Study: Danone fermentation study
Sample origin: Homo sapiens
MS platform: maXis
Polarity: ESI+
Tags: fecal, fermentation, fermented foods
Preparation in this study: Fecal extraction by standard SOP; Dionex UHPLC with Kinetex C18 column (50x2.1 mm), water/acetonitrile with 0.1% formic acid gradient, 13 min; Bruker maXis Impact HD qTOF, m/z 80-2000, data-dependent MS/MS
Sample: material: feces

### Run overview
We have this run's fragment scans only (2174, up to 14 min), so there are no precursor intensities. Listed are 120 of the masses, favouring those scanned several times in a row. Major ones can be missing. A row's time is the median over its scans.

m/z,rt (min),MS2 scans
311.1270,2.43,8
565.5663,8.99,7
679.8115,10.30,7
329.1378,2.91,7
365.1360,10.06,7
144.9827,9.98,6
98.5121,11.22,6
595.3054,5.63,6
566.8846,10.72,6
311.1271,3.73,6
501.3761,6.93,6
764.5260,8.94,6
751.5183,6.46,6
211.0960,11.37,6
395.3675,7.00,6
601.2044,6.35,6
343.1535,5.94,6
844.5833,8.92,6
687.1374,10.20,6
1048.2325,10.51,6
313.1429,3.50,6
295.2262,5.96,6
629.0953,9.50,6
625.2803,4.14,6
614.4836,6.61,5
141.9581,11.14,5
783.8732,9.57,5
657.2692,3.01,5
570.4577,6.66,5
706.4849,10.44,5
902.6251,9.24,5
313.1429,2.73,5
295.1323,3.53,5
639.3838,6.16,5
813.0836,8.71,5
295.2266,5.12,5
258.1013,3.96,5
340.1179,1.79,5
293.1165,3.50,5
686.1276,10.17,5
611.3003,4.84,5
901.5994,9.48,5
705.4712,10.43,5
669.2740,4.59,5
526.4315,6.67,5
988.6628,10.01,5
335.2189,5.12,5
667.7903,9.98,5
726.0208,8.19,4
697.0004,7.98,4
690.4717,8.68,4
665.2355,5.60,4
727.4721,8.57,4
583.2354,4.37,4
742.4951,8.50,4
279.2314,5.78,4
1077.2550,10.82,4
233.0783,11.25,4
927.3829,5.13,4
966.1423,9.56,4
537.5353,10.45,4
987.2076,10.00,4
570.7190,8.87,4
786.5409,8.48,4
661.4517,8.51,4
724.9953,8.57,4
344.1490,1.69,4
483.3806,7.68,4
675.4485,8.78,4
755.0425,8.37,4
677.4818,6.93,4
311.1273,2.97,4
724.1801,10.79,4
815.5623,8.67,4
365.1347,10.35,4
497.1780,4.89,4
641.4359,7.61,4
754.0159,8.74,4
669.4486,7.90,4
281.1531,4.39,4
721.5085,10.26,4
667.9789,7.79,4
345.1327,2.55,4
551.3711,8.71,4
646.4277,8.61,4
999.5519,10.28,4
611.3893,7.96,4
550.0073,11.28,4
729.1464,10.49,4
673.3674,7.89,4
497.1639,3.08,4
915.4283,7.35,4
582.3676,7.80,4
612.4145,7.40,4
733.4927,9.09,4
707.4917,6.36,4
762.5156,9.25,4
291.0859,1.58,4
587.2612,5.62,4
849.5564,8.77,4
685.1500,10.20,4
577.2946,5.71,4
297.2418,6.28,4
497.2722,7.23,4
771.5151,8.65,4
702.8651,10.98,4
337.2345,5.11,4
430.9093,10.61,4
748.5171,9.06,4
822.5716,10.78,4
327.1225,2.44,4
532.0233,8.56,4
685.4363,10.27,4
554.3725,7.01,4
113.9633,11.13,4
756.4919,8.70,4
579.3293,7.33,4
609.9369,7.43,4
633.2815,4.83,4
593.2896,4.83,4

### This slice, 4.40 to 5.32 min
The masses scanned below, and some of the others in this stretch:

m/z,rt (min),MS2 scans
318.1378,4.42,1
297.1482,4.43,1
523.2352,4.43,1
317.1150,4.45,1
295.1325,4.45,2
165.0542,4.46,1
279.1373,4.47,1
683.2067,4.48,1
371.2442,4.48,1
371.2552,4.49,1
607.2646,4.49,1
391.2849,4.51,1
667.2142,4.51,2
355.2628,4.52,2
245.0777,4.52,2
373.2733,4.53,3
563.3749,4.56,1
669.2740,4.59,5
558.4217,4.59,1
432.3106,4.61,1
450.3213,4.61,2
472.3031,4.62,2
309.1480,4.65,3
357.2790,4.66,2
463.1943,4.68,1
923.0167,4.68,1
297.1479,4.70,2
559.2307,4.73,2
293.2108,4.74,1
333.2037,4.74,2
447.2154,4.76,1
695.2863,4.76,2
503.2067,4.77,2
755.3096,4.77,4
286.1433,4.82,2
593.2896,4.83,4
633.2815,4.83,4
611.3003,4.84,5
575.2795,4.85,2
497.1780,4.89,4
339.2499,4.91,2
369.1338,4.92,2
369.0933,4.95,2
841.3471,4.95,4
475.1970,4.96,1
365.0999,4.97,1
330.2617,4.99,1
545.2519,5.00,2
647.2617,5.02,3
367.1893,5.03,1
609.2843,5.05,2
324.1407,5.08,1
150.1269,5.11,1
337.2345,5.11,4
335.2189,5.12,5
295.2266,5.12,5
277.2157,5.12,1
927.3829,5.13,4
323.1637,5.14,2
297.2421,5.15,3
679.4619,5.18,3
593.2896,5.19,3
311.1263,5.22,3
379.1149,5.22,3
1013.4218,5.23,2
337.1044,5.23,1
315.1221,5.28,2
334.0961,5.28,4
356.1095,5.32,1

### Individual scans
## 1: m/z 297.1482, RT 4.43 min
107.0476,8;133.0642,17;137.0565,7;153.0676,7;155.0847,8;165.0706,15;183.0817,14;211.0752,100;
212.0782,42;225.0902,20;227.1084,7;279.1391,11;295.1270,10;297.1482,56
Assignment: Ion formula probably C19H21O3+. This scan alone may not settle the call. Estimated probability 0.78.
Assigned peaks:
297.1482 = C19H21O3+ precursor
279.1391 = C19H19O2+ loss of H2O
225.0902 = C15H13O2+ loss of C4H8O
211.0752 = C14H11O2+ loss of C5H10O
165.0706 = C13H9+
155.0847 = C12H11+
133.0642 = C9H9O+

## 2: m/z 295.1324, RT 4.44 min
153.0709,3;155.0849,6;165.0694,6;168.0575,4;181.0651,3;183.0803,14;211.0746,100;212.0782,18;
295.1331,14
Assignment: Ion formula probably C19H19O3+. Estimated probability 0.57.
Assigned peaks:
295.1331 = C19H19O3+ precursor
211.0746 = C14H11O2+ loss of C5H8O
183.0803 = C13H11O+
165.0694 = C13H9+
155.0849 = C12H11+

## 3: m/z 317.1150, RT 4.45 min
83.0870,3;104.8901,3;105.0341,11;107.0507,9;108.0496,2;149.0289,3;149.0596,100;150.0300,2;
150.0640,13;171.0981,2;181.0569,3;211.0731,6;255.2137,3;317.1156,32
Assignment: Ion formula probably C19H18NaO3+. Another ion of the same compound would help confirm this. Estimated probability 0.71.
Assigned peaks:
317.1156 = C19H18NaO3+ precursor
211.0731 = C12H12NaO2+
149.0596 = C9H9O2+
105.0341 = C7H5O+

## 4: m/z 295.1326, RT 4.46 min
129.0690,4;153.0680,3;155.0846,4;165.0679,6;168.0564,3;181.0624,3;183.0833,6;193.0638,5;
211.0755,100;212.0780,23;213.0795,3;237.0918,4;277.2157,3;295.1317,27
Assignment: Ion formula probably C19H19O3+. This scan alone may not settle the call. Estimated probability 0.83.
Assigned peaks:
295.1317 = C19H19O3+ precursor
237.0918 = C16H13O2+ loss of C3H6O
211.0755 = C14H11O2+ loss of C5H8O
193.0638 = C14H9O+

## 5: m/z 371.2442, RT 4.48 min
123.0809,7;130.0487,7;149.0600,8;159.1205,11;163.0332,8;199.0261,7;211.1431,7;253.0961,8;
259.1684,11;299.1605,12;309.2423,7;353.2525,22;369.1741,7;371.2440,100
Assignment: Fragments with one fitting formula: 123.0809 C8H11O+.

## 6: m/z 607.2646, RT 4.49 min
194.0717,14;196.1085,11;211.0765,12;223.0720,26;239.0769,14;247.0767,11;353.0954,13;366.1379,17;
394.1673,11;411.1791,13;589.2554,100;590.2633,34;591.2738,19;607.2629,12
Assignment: Precursor loses H2O to 589.2554.

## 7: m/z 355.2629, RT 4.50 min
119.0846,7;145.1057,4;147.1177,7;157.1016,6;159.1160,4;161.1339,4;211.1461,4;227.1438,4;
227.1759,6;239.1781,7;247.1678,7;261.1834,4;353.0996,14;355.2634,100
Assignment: Ion formula C24H35O2+; adduct and structure open. Possibly formed in the source.

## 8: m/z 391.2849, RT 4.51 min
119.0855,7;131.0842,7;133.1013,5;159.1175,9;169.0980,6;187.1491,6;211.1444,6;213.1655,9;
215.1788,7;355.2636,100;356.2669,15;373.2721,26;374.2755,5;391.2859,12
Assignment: Likely cholic acid, CC(CCC(=O)O)C1CCC2C3C(O)CC4CC(O)CCC4(C)C3CC(O)C12C or a close isomer (C24H40O5, [M+H-H2O]+). Estimated probability 0.74. Class: Steroids and steroid derivatives.
Assigned peaks:
391.2859 = C24H39O4+ precursor
373.2721 = C24H37O3+ loss of H2O
355.2636 = C24H35O2+ loss of 2 H2O
215.1788 = C16H23+
159.1175 = C12H15+
133.1013 = C10H13+
119.0855 = C9H11+
Ranked candidates:
cholic acid, CC(CCC(=O)O)C1CCC2C3C(O)CC4CC(O)CCC4(C)C3CC(O)C12C as [M+H-H2O]+, p=0.35
CC(CCC(=O)O)C1CCC2C3CCC4CC(O)CCC4(C)C34OC4CC12C as [M+H]+, p=0.04
3beta-Hydroxy-11-oxo-5beta-cholan-24-oic Acid, CC(CCC(=O)O)C1CCC2C3CCC4CC(O)CCC4(C)C3C(=O)CC12C as [M+H]+, p=0.04
CC(CCC(=O)O)C1CCC2C3C(O)CC4CC(O)CCC4(C)C3C(O)CC12C as [M+H-H2O]+, p=0.04
3alpha,12alpha,15alpha-Trihydroxy-5beta-cholan-24-oic Acid, CC(CCC(=O)O)C1CC(O)C2C3CCC4CC(O)CCC4(C)C3CC(O)C12C as [M+H-H2O]+, p=0.04
something else, p=0.49

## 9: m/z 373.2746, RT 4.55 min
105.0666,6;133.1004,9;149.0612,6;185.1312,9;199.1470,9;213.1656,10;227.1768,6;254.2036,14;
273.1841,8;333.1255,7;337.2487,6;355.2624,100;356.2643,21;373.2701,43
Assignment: Comes out with scan 8, and together they fit one molecule, C24H40O5, as [M+H-H2O]+ there and [M+H-2H2O]+ here. The ion is then C24H37O3+.
Assigned peaks:
373.2701 = C24H37O3+ precursor
355.2624 = C24H35O2+ loss of H2O
273.1841 = C18H25O2+
254.2036 = C19H26+•
199.1470 = C15H19+
185.1312 = C14H17+
133.1004 = C10H13+

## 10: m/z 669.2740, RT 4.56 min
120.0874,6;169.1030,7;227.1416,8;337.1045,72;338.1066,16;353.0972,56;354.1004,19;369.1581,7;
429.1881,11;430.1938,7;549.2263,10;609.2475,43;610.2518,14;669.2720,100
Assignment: Ion formula probably C30H46NaO15+. This scan alone may not settle the call. Estimated probability 0.81.
Assigned peaks:
669.2720 = C30H46NaO15+ precursor
609.2475 = C28H42NaO13+ loss of C2H4O2
429.1881 = C22H30NaO7+

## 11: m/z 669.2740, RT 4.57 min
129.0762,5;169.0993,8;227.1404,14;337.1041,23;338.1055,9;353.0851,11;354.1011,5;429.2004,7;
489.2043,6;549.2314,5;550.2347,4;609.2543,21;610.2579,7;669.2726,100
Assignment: Ion formula probably C30H46NaO15+. This scan alone may not settle the call. Estimated probability 0.81.
Assigned peaks:
669.2726 = C30H46NaO15+ precursor
550.2347 = C26H39NaO11+•
227.1404 = C14H20NaO+

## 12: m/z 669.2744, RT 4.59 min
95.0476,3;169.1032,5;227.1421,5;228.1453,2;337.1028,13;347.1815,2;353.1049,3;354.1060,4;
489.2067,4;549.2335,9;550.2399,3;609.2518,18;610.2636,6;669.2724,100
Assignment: Ion formula probably C30H46NaO15+. This scan alone may not settle the call. Estimated probability 0.80.
Assigned peaks:
669.2724 = C30H46NaO15+ precursor
610.2636 = C30H42O13+•
609.2518 = C28H42NaO13+ loss of C2H4O2
549.2335 = C28H37O11+
489.2067 = C24H34NaO9+
353.1049 = C11H22NaO11+
347.1815 = C18H28NaO5+
227.1421 = C16H19O+
95.0476 = C4H8NaO+

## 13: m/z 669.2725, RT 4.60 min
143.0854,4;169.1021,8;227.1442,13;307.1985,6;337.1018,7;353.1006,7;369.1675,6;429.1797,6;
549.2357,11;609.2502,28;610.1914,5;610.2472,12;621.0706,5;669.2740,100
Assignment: Ion formula probably C30H46NaO15+. This scan alone may not settle the call.

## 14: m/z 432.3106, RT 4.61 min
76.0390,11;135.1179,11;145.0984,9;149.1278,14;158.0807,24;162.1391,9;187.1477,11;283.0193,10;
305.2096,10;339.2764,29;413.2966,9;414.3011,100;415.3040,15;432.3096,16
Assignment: Ion formula C26H42NO4+; adduct and structure open. Estimated probability 0.98.
Assigned peaks:
432.3096 = C26H42NO4+ precursor
414.3011 = C26H40NO3+ loss of H2O
305.2096 = C19H29O3+
187.1477 = C14H19+
158.0807 = C7H12NO3+
76.0390 = C2H6NO2+

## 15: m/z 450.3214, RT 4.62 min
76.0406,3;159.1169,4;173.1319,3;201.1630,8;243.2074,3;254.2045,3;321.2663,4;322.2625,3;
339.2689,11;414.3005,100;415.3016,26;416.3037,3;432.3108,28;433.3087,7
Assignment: Tentative: Glycoursodeoxycholic acid (C26H43NO5, [M+H]+), CC(CCC(=O)NCC(=O)O)C1CCC2C3C(O)CC4CC(O)CCC4(C)C3CCC12C, or a close isomer. Ambiguous: Glycohyodeoxycholic acid (CC(CCC(=O)NCC(=O)O)C1CCC2C3CC(O)C4CC(O)CCC4(C)C3CCC12C) fits too. Belongs to Lipids and lipid-like molecules > Steroids and steroid derivatives.
Assigned peaks:
432.3108 = C26H42NO4+ loss of H2O
414.3005 = C26H40NO3+ loss of 2 H2O
339.2689 = C24H35O+
201.1630 = C15H21+
173.1319 = C13H17+

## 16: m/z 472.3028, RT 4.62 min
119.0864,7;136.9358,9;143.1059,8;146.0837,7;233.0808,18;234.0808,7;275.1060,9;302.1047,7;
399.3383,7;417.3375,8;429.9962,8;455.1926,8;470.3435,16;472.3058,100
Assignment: Appears at about the same time as scan 15, and the two masses fit one molecule, C26H43NO5, as [M+H]+ there and [M+Na]+ here. So this ion is probably C26H43NNaO5+.

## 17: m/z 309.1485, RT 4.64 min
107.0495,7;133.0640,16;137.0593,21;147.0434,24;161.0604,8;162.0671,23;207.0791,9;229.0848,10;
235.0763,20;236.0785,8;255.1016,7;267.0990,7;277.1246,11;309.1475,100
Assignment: Ion formula probably C20H21O3+. Estimated probability 0.81.
Assigned peaks:
309.1475 = C20H21O3+ precursor
255.1016 = C16H15O3+ loss of C4H6
235.0763 = C16H11O2+ loss of C4H10O
229.0848 = C14H13O3+ loss of C6H8
207.0791 = C15H11O+
162.0671 = C10H10O2+•
161.0604 = C10H9O2+
147.0434 = C9H7O2+
137.0593 = C8H9O2+
133.0640 = C9H9O+
107.0495 = C7H7O+

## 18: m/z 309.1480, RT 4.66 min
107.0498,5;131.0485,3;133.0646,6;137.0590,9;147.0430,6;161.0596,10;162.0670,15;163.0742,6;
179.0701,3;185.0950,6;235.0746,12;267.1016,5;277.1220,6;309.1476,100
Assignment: Ion formula C20H21O3+; adduct and structure open. Estimated probability 0.98.
Assigned peaks:
309.1476 = C20H21O3+ precursor
277.1220 = C19H17O2+ loss of CH4O
267.1016 = C17H15O3+ loss of C3H6
235.0746 = C16H11O2+ loss of C4H10O
185.0950 = C13H13O+
179.0701 = C10H11O3+
163.0742 = C10H11O2+
162.0670 = C10H10O2+•
161.0596 = C10H9O2+
147.0430 = C9H7O2+
137.0590 = C8H9O2+
133.0646 = C9H9O+
131.0485 = C9H7O+
107.0498 = C7H7O+

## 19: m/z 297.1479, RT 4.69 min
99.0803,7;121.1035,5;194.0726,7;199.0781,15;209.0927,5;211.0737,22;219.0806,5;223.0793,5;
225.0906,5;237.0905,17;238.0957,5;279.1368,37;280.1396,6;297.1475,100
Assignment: Ion formula C19H21O3+; adduct and structure open. Estimated probability 0.95.
Assigned peaks:
297.1475 = C19H21O3+ precursor
279.1368 = C19H19O2+ loss of H2O
237.0905 = C16H13O2+ loss of C3H8O
225.0906 = C15H13O2+ loss of C4H8O
219.0806 = C16H11O+
194.0726 = C14H10O+•
99.0803 = C6H11O+

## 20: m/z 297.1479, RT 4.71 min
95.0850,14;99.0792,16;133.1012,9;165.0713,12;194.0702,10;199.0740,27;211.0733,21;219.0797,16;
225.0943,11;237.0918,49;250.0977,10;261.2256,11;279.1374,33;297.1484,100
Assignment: Ion formula C19H21O3+; adduct and structure open. Estimated probability 0.95.
Assigned peaks:
297.1484 = C19H21O3+ precursor
279.1374 = C19H19O2+ loss of H2O
250.0977 = C17H14O2+•
237.0918 = C16H13O2+ loss of C3H8O
219.0797 = C16H11O+
199.0740 = C13H11O2+ loss of C6H10O
133.1012 = C10H13+
95.0850 = C7H11+

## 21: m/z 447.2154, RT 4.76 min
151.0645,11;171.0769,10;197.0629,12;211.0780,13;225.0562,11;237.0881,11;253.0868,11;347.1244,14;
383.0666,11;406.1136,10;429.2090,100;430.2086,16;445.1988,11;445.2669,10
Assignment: No annotation.

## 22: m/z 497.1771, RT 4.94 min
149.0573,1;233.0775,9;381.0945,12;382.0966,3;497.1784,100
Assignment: C25H30NaO9+; most likely C25H30O9 as [M+Na]+. No structure assigned. Estimated probability 0.92. Class: Benzene and substituted derivatives.
Assigned peaks:
497.1784 = C25H30NaO9+ precursor
381.0945 = C19H18NaO7+
233.0775 = C11H14NaO4+
149.0573 = C7H10NaO2+

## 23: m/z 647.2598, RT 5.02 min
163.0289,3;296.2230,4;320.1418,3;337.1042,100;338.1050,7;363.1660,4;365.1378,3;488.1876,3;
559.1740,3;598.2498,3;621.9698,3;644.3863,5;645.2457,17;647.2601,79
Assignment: Ranked ion formulas (unconfirmed): C27H43N4O12S+ 0.11.

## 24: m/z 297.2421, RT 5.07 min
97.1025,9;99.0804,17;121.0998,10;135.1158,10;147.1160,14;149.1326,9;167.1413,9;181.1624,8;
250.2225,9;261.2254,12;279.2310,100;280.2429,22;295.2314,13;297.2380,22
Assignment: Ion formula C18H33O3+; adduct and structure open. Estimated probability 1.00.
Assigned peaks:
279.2310 = C18H31O2+ loss of H2O
149.1326 = C11H17+
147.1160 = C11H15+
135.1158 = C10H15+
99.0804 = C6H11O+

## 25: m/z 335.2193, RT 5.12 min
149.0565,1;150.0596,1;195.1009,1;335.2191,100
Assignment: Ion formula C18H32NaO4+; adduct and structure open. Estimated probability 0.94.
Assigned peaks:
335.2191 = C18H32NaO4+ precursor
195.1009 = C11H15O3+
149.0565 = C7H10NaO2+

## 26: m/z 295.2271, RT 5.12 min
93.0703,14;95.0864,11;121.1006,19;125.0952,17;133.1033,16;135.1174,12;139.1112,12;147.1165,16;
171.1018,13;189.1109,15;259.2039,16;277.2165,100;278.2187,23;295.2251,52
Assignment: Ion formula C18H31O3+; adduct and structure open. Estimated probability 1.00.
Assigned peaks:
295.2251 = C18H31O3+ precursor
277.2165 = C18H29O2+ loss of H2O
259.2039 = C18H27O+ loss of 2 H2O
171.1018 = C9H15O3+
147.1165 = C11H15+
139.1112 = C9H15O+
135.1174 = C10H15+
125.0952 = C8H13O+
121.1006 = C9H13+
95.0864 = C7H11+
93.0703 = C7H9+

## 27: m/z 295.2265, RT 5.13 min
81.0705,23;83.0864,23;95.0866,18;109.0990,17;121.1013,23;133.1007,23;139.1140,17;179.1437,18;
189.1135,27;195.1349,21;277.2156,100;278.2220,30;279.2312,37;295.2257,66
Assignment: Ion formula C18H31O3+; adduct and structure open. Estimated probability 1.00.
Assigned peaks:
295.2257 = C18H31O3+ precursor
278.2220 = C18H30O2+•
277.2156 = C18H29O2+ loss of H2O
179.1437 = C12H19O+
133.1007 = C10H13+
121.1013 = C9H13+
83.0864 = C6H11+
81.0705 = C6H9+

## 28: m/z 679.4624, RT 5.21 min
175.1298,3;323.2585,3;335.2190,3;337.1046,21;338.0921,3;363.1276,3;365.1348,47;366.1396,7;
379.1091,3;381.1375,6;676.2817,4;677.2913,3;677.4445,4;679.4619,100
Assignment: Ion formula probably C33H68NaO12+. Another ion of the same compound would help confirm this.

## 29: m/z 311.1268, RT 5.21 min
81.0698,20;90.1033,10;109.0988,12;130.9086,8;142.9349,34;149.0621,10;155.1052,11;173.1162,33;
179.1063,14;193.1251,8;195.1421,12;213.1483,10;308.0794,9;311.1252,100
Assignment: Fragments with one fitting formula: 90.1033 C3H12N3+, 81.0698 C6H9+.

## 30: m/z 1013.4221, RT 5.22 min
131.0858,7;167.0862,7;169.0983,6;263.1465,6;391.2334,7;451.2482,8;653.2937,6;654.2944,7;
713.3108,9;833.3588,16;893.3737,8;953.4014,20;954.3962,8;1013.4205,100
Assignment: Ion formula probably C46H70NaO23+. This scan alone may not settle the call. Estimated probability 0.80.
Assigned peaks:
1013.4205 = C46H70NaO23+ precursor
893.3737 = C42H62NaO19+
713.3108 = C36H50NaO13+
653.2937 = C34H46NaO11+
391.2334 = C19H35O8+
167.0862 = C13H11+
131.0858 = C10H11+

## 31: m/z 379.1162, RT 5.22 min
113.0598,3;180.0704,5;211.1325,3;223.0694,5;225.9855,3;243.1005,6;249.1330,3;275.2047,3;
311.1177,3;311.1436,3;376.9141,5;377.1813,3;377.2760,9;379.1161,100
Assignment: Ion formula probably C20H20NaO6+. This scan alone may not settle the call.

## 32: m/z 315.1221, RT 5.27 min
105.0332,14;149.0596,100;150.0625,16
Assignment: Tentatively Diethylene glycol dibenzoate, O=C(OCCOCCOC(=O)c1ccccc1)c1ccccc1 (C18H18O5, [M+H]+). Estimated probability 0.62.
Assigned peaks:
149.0596 = C9H9O2+
105.0332 = C7H5O+
Ranked candidates for C18H18O5 [M+H]+:
Diethylene glycol dibenzoate, O=C(OCCOCCOC(=O)c1ccccc1)c1ccccc1, p=0.62
something else, p=0.38

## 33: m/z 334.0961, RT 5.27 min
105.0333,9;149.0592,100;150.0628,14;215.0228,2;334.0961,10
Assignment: Unassigned.

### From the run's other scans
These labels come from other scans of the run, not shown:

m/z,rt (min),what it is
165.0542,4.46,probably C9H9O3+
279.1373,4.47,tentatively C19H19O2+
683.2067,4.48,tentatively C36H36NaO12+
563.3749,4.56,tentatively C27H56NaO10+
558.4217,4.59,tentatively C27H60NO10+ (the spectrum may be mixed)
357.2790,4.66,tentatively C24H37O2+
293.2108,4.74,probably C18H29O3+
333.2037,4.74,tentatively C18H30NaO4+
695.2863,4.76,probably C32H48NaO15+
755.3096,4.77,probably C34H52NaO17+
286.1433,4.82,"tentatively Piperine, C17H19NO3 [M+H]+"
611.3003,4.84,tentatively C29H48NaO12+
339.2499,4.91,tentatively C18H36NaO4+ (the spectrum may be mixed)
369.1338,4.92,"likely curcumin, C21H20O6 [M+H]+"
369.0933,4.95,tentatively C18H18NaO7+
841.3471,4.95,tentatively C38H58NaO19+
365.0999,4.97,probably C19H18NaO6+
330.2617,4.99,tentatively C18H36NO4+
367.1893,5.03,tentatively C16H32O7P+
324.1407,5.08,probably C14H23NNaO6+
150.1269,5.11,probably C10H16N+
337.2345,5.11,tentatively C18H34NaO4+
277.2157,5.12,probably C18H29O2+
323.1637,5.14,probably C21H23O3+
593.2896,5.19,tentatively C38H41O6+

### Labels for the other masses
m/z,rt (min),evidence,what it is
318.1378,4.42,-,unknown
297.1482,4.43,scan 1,tentatively C19H21O3+
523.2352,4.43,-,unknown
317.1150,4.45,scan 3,tentatively C19H18NaO3+
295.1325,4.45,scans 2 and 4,tentatively C19H19O3+
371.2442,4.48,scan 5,unknown
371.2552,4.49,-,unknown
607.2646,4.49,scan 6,unknown
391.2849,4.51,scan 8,"likely cholic acid or an isomer, C24H40O5 [M+H-H2O]+"
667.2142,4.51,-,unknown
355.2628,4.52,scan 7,probably C24H35O2+
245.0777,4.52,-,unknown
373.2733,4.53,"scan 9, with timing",probably [M+H-2H2O]+ of the molecule that gives 391.2849 (likely cholic acid or an isomer)
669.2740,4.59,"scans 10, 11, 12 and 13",tentatively C30H46NaO15+
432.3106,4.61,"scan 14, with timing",probably [M+H-H2O]+ of the molecule that gives 450.3213 (tentatively Glycoursodeoxycholic acid or an isomer)
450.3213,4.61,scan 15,"tentatively Glycoursodeoxycholic acid or an isomer, C26H43NO5 [M+H]+"
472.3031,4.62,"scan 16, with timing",probably [M+Na]+ of the molecule that gives 450.3213 (tentatively Glycoursodeoxycholic acid or an isomer)
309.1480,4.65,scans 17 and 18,tentatively C20H21O3+
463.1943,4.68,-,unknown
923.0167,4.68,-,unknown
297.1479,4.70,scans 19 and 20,C19H21O3+
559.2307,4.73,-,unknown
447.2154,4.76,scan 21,unknown
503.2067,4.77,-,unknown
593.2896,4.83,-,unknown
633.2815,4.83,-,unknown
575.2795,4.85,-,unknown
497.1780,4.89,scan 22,probably C25H30O9 [M+Na]+
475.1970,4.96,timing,probably [M+H]+ of the molecule that gives 497.1780 (C25H30O9)
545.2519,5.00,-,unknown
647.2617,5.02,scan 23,unknown
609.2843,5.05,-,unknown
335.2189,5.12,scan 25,C18H32NaO4+
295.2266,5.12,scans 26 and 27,C18H31O3+
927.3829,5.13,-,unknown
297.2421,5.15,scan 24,C18H33O3+
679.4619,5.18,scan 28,tentatively C33H68NaO12+
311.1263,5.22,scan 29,unknown
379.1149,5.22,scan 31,tentatively C20H20NaO6+
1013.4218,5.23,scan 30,tentatively C46H70NaO23+
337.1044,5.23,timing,"probably [M+Na]+ of the molecule that gives 315.1221 (tentatively Diethylene glycol dibenzoate), usually a lab contaminant"
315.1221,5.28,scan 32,"tentatively Diethylene glycol dibenzoate, C18H18O5 [M+H]+, usually a lab contaminant"
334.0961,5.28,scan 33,unknown
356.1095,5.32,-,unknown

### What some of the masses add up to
- At 4.51 min, 2 masses probably come from one molecule, likely cholic acid or an isomer (C24H40O5): 391.2849 [M+H-H2O]+ and 373.2733 [M+H-2H2O]+.
- At 4.61 min, 3 masses probably come from one molecule, tentatively Glycoursodeoxycholic acid or an isomer (C26H43NO5): 450.3213 [M+H]+, 472.3031 [M+Na]+ and 432.3106 [M+H-H2O]+.
- At 4.89 min, 2 masses probably come from one molecule, C25H30O9: 497.1780 [M+Na]+ and 475.1970 [M+H]+.
- At 5.28 min, 2 masses probably come from one molecule, tentatively Diethylene glycol dibenzoate (C18H18O5), usually a lab contaminant: 315.1221 [M+H]+ and 337.1044 [M+Na]+.